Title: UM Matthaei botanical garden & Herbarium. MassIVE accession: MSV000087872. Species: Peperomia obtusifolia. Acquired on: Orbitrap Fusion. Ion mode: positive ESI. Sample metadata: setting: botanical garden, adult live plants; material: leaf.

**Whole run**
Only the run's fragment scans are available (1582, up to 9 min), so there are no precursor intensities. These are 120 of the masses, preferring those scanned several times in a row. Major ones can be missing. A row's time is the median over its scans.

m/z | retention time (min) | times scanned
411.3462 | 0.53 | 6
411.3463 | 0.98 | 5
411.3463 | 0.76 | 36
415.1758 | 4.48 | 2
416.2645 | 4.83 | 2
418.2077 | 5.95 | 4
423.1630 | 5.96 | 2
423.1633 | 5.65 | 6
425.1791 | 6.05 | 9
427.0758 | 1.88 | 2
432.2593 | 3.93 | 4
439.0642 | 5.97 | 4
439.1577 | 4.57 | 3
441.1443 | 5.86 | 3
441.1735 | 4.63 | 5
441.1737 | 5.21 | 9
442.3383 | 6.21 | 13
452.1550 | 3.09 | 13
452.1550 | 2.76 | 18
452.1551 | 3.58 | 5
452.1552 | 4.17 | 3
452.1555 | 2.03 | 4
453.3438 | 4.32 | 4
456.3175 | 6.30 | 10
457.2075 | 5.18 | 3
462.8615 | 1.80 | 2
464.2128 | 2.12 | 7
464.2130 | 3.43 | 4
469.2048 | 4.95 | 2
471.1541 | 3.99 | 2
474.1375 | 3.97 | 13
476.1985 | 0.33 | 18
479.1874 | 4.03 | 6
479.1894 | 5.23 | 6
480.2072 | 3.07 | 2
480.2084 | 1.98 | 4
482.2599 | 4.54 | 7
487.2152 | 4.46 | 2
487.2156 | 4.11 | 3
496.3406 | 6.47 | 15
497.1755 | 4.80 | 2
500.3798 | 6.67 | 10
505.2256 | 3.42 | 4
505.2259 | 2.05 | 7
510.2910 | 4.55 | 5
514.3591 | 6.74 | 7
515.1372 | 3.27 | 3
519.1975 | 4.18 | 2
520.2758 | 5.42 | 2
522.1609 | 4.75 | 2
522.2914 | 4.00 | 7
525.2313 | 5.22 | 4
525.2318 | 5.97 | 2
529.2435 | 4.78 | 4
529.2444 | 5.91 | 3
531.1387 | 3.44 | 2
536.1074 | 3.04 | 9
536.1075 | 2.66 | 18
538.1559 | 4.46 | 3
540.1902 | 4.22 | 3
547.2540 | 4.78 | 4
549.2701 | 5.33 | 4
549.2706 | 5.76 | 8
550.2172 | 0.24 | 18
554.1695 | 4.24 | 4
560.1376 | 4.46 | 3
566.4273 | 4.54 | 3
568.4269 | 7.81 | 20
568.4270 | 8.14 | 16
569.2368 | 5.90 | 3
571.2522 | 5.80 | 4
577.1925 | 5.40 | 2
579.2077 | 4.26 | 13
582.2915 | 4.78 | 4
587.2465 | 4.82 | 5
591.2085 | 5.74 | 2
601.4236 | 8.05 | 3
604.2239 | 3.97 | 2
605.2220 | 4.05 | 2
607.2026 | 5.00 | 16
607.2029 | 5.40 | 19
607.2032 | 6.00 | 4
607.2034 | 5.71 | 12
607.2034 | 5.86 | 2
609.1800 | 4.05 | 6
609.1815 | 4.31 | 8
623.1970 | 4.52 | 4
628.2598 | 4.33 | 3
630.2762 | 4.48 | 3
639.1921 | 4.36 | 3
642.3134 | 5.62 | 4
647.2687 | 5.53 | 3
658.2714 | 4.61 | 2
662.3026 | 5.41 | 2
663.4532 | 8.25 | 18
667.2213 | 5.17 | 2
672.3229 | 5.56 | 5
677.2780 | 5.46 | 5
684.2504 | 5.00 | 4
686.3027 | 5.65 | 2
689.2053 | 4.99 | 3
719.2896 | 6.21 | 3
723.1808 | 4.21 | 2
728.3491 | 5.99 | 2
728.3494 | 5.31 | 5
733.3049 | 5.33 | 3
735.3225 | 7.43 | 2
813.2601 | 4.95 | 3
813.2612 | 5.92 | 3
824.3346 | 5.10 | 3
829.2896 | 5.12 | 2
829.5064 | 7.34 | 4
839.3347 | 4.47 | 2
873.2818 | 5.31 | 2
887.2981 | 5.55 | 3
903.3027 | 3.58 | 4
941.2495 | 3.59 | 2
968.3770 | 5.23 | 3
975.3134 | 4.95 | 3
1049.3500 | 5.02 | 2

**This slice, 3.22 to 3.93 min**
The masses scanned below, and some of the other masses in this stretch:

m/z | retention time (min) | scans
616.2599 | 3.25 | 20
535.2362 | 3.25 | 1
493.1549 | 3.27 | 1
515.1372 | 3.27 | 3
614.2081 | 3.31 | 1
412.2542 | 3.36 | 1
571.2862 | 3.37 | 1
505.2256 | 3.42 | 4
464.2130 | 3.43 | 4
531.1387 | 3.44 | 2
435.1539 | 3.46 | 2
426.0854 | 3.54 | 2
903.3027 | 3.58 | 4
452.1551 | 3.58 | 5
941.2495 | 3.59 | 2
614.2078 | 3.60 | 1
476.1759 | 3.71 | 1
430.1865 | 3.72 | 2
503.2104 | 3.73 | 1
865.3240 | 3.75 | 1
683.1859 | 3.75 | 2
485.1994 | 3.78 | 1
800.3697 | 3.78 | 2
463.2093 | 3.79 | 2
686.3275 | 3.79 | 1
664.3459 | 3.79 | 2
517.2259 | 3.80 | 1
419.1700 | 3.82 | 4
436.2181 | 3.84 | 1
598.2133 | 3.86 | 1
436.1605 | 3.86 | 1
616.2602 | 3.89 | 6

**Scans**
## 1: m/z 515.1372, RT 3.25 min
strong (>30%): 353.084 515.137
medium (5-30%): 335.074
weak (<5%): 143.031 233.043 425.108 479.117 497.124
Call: C20H28NaO14+; most likely C20H28O14 as [M+Na]+. No structure assigned. Estimated probability 0.99.
Assigned peaks: 515.137 C20H28NaO14+ (precursor) | 425.108 C19H21O11+ | 353.084 C14H18NaO9+ | 335.074 C14H16NaO8+ | 233.043 C10H10NaO5+

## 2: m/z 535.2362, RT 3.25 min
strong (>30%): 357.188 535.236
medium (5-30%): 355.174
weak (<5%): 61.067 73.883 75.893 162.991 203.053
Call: Formula candidates: C22H40NaO13+, score 0.38. Neutral losses: C6H12O6 to 355.174.

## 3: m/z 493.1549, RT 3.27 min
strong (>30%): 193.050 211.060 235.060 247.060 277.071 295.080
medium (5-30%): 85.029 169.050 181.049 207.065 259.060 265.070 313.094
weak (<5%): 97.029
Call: Elutes with scan 1, and together they fit one molecule, C20H28O14, as [M+Na]+ there and [M+H]+ here. That would make the ion C20H29O14+.
Assigned peaks: 295.080 C14H15O7+ | 265.070 C13H13O6+ | 259.060 C14H11O5+ | 247.060 C13H11O5+ | 235.060 C12H11O5+ | 211.060 C10H11O5+ | 207.065 C11H11O4+ | 193.050 C10H9O4+ | 181.049 C9H9O4+ | 169.050 C8H9O4+ | 85.029 C4H5O2+
Possible structures for C20H28O14 [M+H]+ (probability): CC(=O)c1c(O)cc(O)c(C2OC(CO)C(O)C(O)C2O)c1OC1OC(CO)C(O)C(O)C1O (in silico): 0.05 | CC(=O)c1c(O)cc(OC2OC(CO)C(O)C(O)C2O)c(C2OC(CO)C(O)C(O)C2O)c1O (in silico): 0.04 | CC(=O)c1c(OC2OC(CO)C(O)C(O)C2O)cc(O)c(C2OC(CO)C(O)C(O)C2O)c1O: 0.03 | not listed: 0.88

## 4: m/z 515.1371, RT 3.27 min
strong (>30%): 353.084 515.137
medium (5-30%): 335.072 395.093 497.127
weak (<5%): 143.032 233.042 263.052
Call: C20H28NaO14+; most likely C20H28O14 as [M+Na]+. No structure assigned. Estimated probability 0.99.
Assigned peaks: 515.137 C20H28NaO14+ (precursor) | 497.127 C20H26NaO13+ (loss of H2O) | 395.093 C16H20NaO10+ | 353.084 C14H18NaO9+ | 335.072 C14H16NaO8+

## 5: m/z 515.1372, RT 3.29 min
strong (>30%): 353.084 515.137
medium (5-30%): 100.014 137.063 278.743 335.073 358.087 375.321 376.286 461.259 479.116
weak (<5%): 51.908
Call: C20H28NaO14+; most likely C20H28O14 as [M+Na]+. No structure assigned. Estimated probability 0.95.
Assigned peaks: 515.137 C20H28NaO14+ (precursor) | 353.084 C14H18NaO9+ | 335.073 C14H16NaO8+

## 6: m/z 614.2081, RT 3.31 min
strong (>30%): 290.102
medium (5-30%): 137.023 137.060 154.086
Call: The ion is C27H36NO15+. Estimated probability 1.00.
Assigned peaks: 290.102 C15H16NO5+ | 154.086 C8H12NO2+ | 137.060 C8H9O2+ | 137.023 C7H5O3+

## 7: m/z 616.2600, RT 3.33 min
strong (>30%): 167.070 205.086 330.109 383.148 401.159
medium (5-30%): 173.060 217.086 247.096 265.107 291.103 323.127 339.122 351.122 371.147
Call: C28H42NO14+; most likely C28H38O14 as [M+NH4]+. No structure assigned. Estimated probability 0.98. Likely class: Lignan glycosides.
Assigned peaks: 330.109 C18H18O6+• | 323.127 C20H19O4+ | 265.107 C14H17O5+ | 247.096 C14H15O4+ | 217.086 C13H13O3+ | 205.086 C12H13O3+ | 173.060 C11H9O2+ | 167.070 C9H11O3+

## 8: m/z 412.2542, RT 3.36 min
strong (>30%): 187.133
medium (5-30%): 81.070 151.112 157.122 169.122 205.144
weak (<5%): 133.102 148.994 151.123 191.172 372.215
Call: C18H38NO9+; most likely C18H34O9 as [M+NH4]+. No structure assigned. Estimated probability 0.90.
Assigned peaks: 205.144 C10H21O4+ | 187.133 C10H19O3+ | 169.122 C10H17O2+ | 157.122 C9H17O2+ | 151.112 C10H15O+ | 81.070 C6H9+

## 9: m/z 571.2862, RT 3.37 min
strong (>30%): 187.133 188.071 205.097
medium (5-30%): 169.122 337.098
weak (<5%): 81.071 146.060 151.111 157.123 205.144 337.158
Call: Best ion formula, uncertain: C27H43N2O11+. Another ion of the same compound would help confirm this. Estimated probability 0.66.
Assigned peaks: 205.144 C10H21O4+ | 205.097 C11H13N2O2+ | 188.071 C11H10NO2+ | 187.133 C10H19O3+ | 169.122 C10H17O2+ | 146.060 C9H8NO+

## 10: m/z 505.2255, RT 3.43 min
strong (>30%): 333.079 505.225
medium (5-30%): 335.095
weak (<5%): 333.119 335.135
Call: The ion is C21H38NaO12+. Estimated probability 0.97.
Assigned peaks: 505.225 C21H38NaO12+ (precursor) | 335.095 C11H20NaO10+ | 333.119 C14H21O9+ | 333.079 C11H18NaO10+

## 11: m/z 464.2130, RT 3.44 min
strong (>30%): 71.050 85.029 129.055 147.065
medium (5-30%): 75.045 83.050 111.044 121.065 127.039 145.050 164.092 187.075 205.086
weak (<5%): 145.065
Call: C20H34NO11+; most likely C20H30O11 as [M+NH4]+. No structure assigned. Estimated probability 1.00. Likely class: Organooxygen compounds.
Assigned peaks: 205.086 C12H13O3+ | 187.075 C12H11O2+ | 164.092 C6H14NO4+ | 147.065 C6H11O4+ | 145.065 C10H9O+ | 145.050 C6H9O4+ | 129.055 C6H9O3+ | 127.039 C6H7O3+ | 121.065 C8H9O+ | 111.044 C6H7O2+ | 85.029 C4H5O2+ | 83.050 C5H7O+ | 75.045 C3H7O2+ | 71.050 C4H7O+
Possible structures for C20H30O11 [M+NH4]+ (probability): crosatoside B, CC1OC(OC2C(OCCc3ccc(O)cc3)OC(CO)C(O)C2O)C(O)C(O)C1O: 0.08 | CC1OC(OCC2OC(Oc3ccc(CCO)cc3)C(O)C(O)C2O)C(O)C(O)C1O: 0.07 | CC1OC(OCC2OC(OCCc3ccc(O)cc3)C(O)C(O)C2O)C(O)C(O)C1O: 0.05 | not listed: 0.80

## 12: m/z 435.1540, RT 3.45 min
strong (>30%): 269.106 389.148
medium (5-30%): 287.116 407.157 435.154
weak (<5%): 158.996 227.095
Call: Likely metal adduct ion. Estimated probability 0.74.

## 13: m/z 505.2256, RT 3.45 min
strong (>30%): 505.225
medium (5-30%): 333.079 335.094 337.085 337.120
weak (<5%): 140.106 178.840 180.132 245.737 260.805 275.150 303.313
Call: Best ion formula, uncertain: C21H38NaO12+. Estimated probability 0.84.
Assigned peaks: 505.225 C21H38NaO12+ (precursor) | 335.094 C11H20NaO10+ | 333.079 C11H18NaO10+ | 275.150 C13H23O6+
Possible structures for C21H38O12 [M+Na]+ (probability): CC(C)(O)C1CCC(C)(OC2OC(COC3OCC(O)C(O)C3O)C(O)C(O)C2O)C(O)C1: 0.11 | not listed: 0.89

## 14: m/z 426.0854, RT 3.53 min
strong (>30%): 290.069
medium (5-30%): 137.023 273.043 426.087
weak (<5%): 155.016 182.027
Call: Level 4: C18H20NO9S+.
Assigned peaks: 426.087 C18H20NO9S+ (precursor) | 290.069 C11H16NO6S+ | 273.043 C11H13O6S+ | 182.027 C8H8NO2S+ | 155.016 C7H7O2S+ | 137.023 C7H5O3+

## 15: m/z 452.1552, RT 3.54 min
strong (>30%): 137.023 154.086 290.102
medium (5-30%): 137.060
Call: The ion is C21H26NO10+. Estimated probability 1.00. Likely class: Organooxygen compounds.
Assigned peaks: 290.102 C15H16NO5+ | 154.086 C8H12NO2+ | 137.060 C8H9O2+ | 137.023 C7H5O3+

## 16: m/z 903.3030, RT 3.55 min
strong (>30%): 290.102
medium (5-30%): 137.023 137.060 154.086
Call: Best ion formula, uncertain: C42H51N2O20+. Estimated probability 0.80.
Assigned peaks: 290.102 C15H16NO5+ | 154.086 C8H12NO2+ | 137.060 C8H9O2+ | 137.023 C7H5O3+
Possible structures for C21H25NO10 [2M+H]+ (probability): O=C(NCCc1ccc(O)c(O)c1)c1cc(O)ccc1OC1OC(CO)C(O)C(O)C1O (in silico): 0.10 | O=C(NCCc1ccc(OC2OC(CO)C(O)C(O)C2O)c(O)c1)c1ccc(O)c(O)c1 (in silico): 0.04 | not listed: 0.86

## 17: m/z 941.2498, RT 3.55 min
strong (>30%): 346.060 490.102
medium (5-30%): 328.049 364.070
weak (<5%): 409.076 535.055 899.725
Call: Best ion formula, uncertain: C39H50NaO25+. Another ion of the same compound would help confirm this. Estimated probability 0.67.

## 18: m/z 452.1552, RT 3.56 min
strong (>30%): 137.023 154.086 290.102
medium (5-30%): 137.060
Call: The ion is C21H26NO10+. Estimated probability 1.00. Likely class: Organooxygen compounds.
Assigned peaks: 290.102 C15H16NO5+ | 154.086 C8H12NO2+ | 137.060 C8H9O2+ | 137.023 C7H5O3+

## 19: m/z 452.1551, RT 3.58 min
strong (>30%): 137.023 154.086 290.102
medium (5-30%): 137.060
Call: The ion is C21H26NO10+. Estimated probability 1.00. Likely class: Organooxygen compounds.
Assigned peaks: 290.102 C15H16NO5+ | 154.086 C8H12NO2+ | 137.060 C8H9O2+ | 137.023 C7H5O3+

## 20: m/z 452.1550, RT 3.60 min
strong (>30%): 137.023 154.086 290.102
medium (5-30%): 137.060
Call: The ion is C21H26NO10+. Estimated probability 1.00. Likely class: Organooxygen compounds.
Assigned peaks: 290.102 C15H16NO5+ | 154.086 C8H12NO2+ | 137.060 C8H9O2+ | 137.023 C7H5O3+

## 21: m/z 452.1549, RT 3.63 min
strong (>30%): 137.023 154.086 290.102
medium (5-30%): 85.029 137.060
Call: The ion is C21H26NO10+. Estimated probability 1.00. Likely class: Organooxygen compounds.
Assigned peaks: 290.102 C15H16NO5+ | 154.086 C8H12NO2+ | 137.060 C8H9O2+ | 137.023 C7H5O3+ | 85.029 C4H5O2+

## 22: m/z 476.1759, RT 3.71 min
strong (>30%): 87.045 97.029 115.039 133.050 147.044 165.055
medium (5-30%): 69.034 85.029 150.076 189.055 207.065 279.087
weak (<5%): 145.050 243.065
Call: The ion is C20H30NO12+. Estimated probability 1.00.
Assigned peaks: 279.087 C14H15O6+ | 243.065 C14H11O4+ | 207.065 C11H11O4+ | 189.055 C11H9O3+ | 165.055 C9H9O3+ | 150.076 C5H12NO4+ | 147.044 C9H7O2+ | 145.050 C6H9O4+ | 133.050 C5H9O4+ | 115.039 C5H7O3+ | 97.029 C5H5O2+ | 87.045 C4H7O2+ | 85.029 C4H5O2+ | 69.034 C4H5O+

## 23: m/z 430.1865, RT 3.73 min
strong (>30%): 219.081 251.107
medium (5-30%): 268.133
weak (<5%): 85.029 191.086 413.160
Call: The ion is C23H28NO7+. Estimated probability 1.00. Likely class: Aporphines.
Assigned peaks: 268.133 C17H18NO2+ | 251.107 C17H15O2+ | 219.081 C16H11O+ | 191.086 C15H11+

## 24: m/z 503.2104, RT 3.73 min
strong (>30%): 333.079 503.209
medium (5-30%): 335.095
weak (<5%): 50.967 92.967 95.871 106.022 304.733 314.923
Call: Best ion formula, uncertain: C21H36NaO12+. Estimated probability 0.84.
Assigned peaks: 503.209 C21H36NaO12+ (precursor) | 335.095 C11H20NaO10+ | 333.079 C11H18NaO10+

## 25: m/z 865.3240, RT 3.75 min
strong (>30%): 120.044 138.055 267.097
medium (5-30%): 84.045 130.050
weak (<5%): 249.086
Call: Fragments with one fitting formula: 130.050 C5H8NO3+, 84.045 C4H6NO+.

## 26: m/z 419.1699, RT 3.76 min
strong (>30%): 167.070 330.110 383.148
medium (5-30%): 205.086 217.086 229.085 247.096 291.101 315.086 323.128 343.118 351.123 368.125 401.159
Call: Tentatively syringaresinol, COc1cc(C2OCC3C(c4cc(OC)c(O)c(OC)c4)OCC23)cc(OC)c1O (C22H26O8, [M+H]+). Estimated probability 0.66.
Assigned peaks: 401.159 C22H25O7+ (loss of H2O) | 383.148 C22H23O6+ (loss of 2 H2O) | 368.125 C21H20O6+• | 351.123 C21H19O5+ | 343.118 C19H19O6+ (loss of C3H8O2) | 330.110 C18H18O6+• | 323.128 C20H19O4+ | 315.086 C17H15O6+ | 291.101 C19H15O3+ | 247.096 C14H15O4+ | 229.085 C14H13O3+ | 217.086 C13H13O3+ | 205.086 C12H13O3+ | 167.070 C9H11O3+
Possible structures for C22H26O8 [M+H]+ (probability): syringaresinol, COc1cc(C2OCC3C(c4cc(OC)c(O)c(OC)c4)OCC23)cc(OC)c1O: 0.66 | not listed: 0.34

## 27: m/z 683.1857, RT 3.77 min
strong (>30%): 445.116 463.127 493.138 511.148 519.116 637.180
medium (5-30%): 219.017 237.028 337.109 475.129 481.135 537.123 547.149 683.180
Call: Formula candidates: C36H31N2O12+, score 0.25. Neutral losses: CH2O2 to 637.180.

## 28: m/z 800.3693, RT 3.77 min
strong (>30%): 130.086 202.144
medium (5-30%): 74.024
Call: Best ion formula, uncertain: C36H59NNaO17+. Another ion of the same compound would help confirm this. Estimated probability 0.60.
Assigned peaks: 202.144 C10H20NO3+ | 130.086 C6H12NO2+ | 74.024 C2H4NO2+

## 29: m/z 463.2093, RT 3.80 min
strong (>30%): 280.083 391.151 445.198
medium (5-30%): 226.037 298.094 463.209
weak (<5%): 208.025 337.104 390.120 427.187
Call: Neutral losses: H2O to 445.198.

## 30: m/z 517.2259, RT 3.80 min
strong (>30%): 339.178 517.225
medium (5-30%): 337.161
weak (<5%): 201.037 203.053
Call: C22H38NaO12+; most likely C22H38O12 as [M+Na]+. No structure assigned. Estimated probability 0.99.
Assigned peaks: 517.225 C22H38NaO12+ (precursor) | 339.178 C16H28NaO6+ | 337.161 C16H26NaO6+ | 203.053 C6H12NaO6+ | 201.037 C6H10NaO6+
Possible structures for C22H38O12 [M+Na]+ (probability): C=CC(C)(CCC=C(C)COC1OC(CO)C(O)C(O)C1O)OC1OC(CO)C(O)C(O)C1O (in silico): 0.15 | CC(=CCOC1OC(CO)C(O)C(O)C1O)CCC=C(C)COC1OC(CO)C(O)C(O)C1O: 0.13 | not listed: 0.72

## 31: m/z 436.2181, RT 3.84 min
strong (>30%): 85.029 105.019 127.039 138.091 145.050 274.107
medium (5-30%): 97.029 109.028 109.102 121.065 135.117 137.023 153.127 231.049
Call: The ion is C19H34NO10+. Estimated probability 0.99.
Assigned peaks: 231.049 C9H11O7+ | 153.127 C10H17O+ | 145.050 C6H9O4+ | 137.023 C7H5O3+ | 135.117 C10H15+ | 127.039 C6H7O3+ | 121.065 C8H9O+ | 109.102 C8H13+ | 109.028 C6H5O2+ | 105.019 C3H5O4+ | 97.029 C5H5O2+ | 85.029 C4H5O2+

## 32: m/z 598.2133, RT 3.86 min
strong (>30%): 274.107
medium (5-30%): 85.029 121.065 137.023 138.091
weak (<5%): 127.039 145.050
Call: The ion is C27H36NO14+. Estimated probability 0.99.
Assigned peaks: 274.107 C15H16NO4+ | 145.050 C6H9O4+ | 138.091 C8H12NO+ | 137.023 C7H5O3+ | 127.039 C6H7O3+ | 121.065 C8H9O+ | 85.029 C4H5O2+

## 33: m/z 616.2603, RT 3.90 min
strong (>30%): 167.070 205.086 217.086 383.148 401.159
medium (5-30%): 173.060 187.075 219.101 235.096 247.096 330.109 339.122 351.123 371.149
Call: C28H42NO14+; most likely C28H38O14 as [M+NH4]+. No structure assigned. Estimated probability 0.99. Likely class: Lignan glycosides.
Assigned peaks: 330.109 C18H18O6+• | 247.096 C14H15O4+ | 235.096 C13H15O4+ | 219.101 C13H15O3+ | 217.086 C13H13O3+ | 205.086 C12H13O3+ | 187.075 C12H11O2+ | 173.060 C11H9O2+ | 167.070 C9H11O3+

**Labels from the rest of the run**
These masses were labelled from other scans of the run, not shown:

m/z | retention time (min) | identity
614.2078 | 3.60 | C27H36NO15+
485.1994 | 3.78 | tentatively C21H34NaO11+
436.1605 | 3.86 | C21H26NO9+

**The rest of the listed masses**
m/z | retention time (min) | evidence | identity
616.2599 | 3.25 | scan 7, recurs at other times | probably C28H38O14 [M+NH4]+ (perhaps background, or a peak's tail)
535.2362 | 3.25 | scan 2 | unlabelled
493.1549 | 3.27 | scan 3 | probably C20H28O14 [M+H]+
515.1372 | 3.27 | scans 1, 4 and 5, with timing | probably [M+Na]+ of the molecule that gives 493.1549 (C20H28O14)
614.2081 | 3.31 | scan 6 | C27H36NO15+
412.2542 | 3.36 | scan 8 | probably C18H34O9 [M+NH4]+
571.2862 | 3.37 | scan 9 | tentatively C27H43N2O11+
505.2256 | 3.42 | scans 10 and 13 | C21H38NaO12+
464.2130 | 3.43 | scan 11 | probably C20H30O11 [M+NH4]+
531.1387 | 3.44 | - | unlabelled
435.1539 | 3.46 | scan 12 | probably a metal adduct ion
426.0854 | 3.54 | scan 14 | C18H20NO9S+
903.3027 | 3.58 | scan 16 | tentatively C42H51N2O20+
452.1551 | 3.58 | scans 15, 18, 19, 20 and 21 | C21H26NO10+
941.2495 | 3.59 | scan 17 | tentatively C39H50NaO25+
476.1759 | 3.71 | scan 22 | C20H30NO12+
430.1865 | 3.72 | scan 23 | C23H28NO7+
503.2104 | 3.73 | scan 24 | tentatively C21H36NaO12+
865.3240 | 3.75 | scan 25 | unlabelled
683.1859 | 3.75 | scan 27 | unlabelled
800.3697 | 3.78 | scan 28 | tentatively C36H59NNaO17+
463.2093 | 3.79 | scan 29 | unlabelled
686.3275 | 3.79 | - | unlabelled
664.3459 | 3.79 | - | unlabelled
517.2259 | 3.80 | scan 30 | probably C22H38O12 [M+Na]+
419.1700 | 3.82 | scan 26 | tentatively syringaresinol, C22H26O8 [M+H]+
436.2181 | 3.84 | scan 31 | C19H34NO10+
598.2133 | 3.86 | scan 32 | C27H36NO14+
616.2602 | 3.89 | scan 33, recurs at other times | probably C28H38O14 [M+NH4]+ (perhaps background, or a peak's tail)

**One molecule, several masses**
- At 3.27 min, 2 masses probably come from one molecule, C20H28O14: 493.1549 [M+H]+ and 515.1372 [M+Na]+.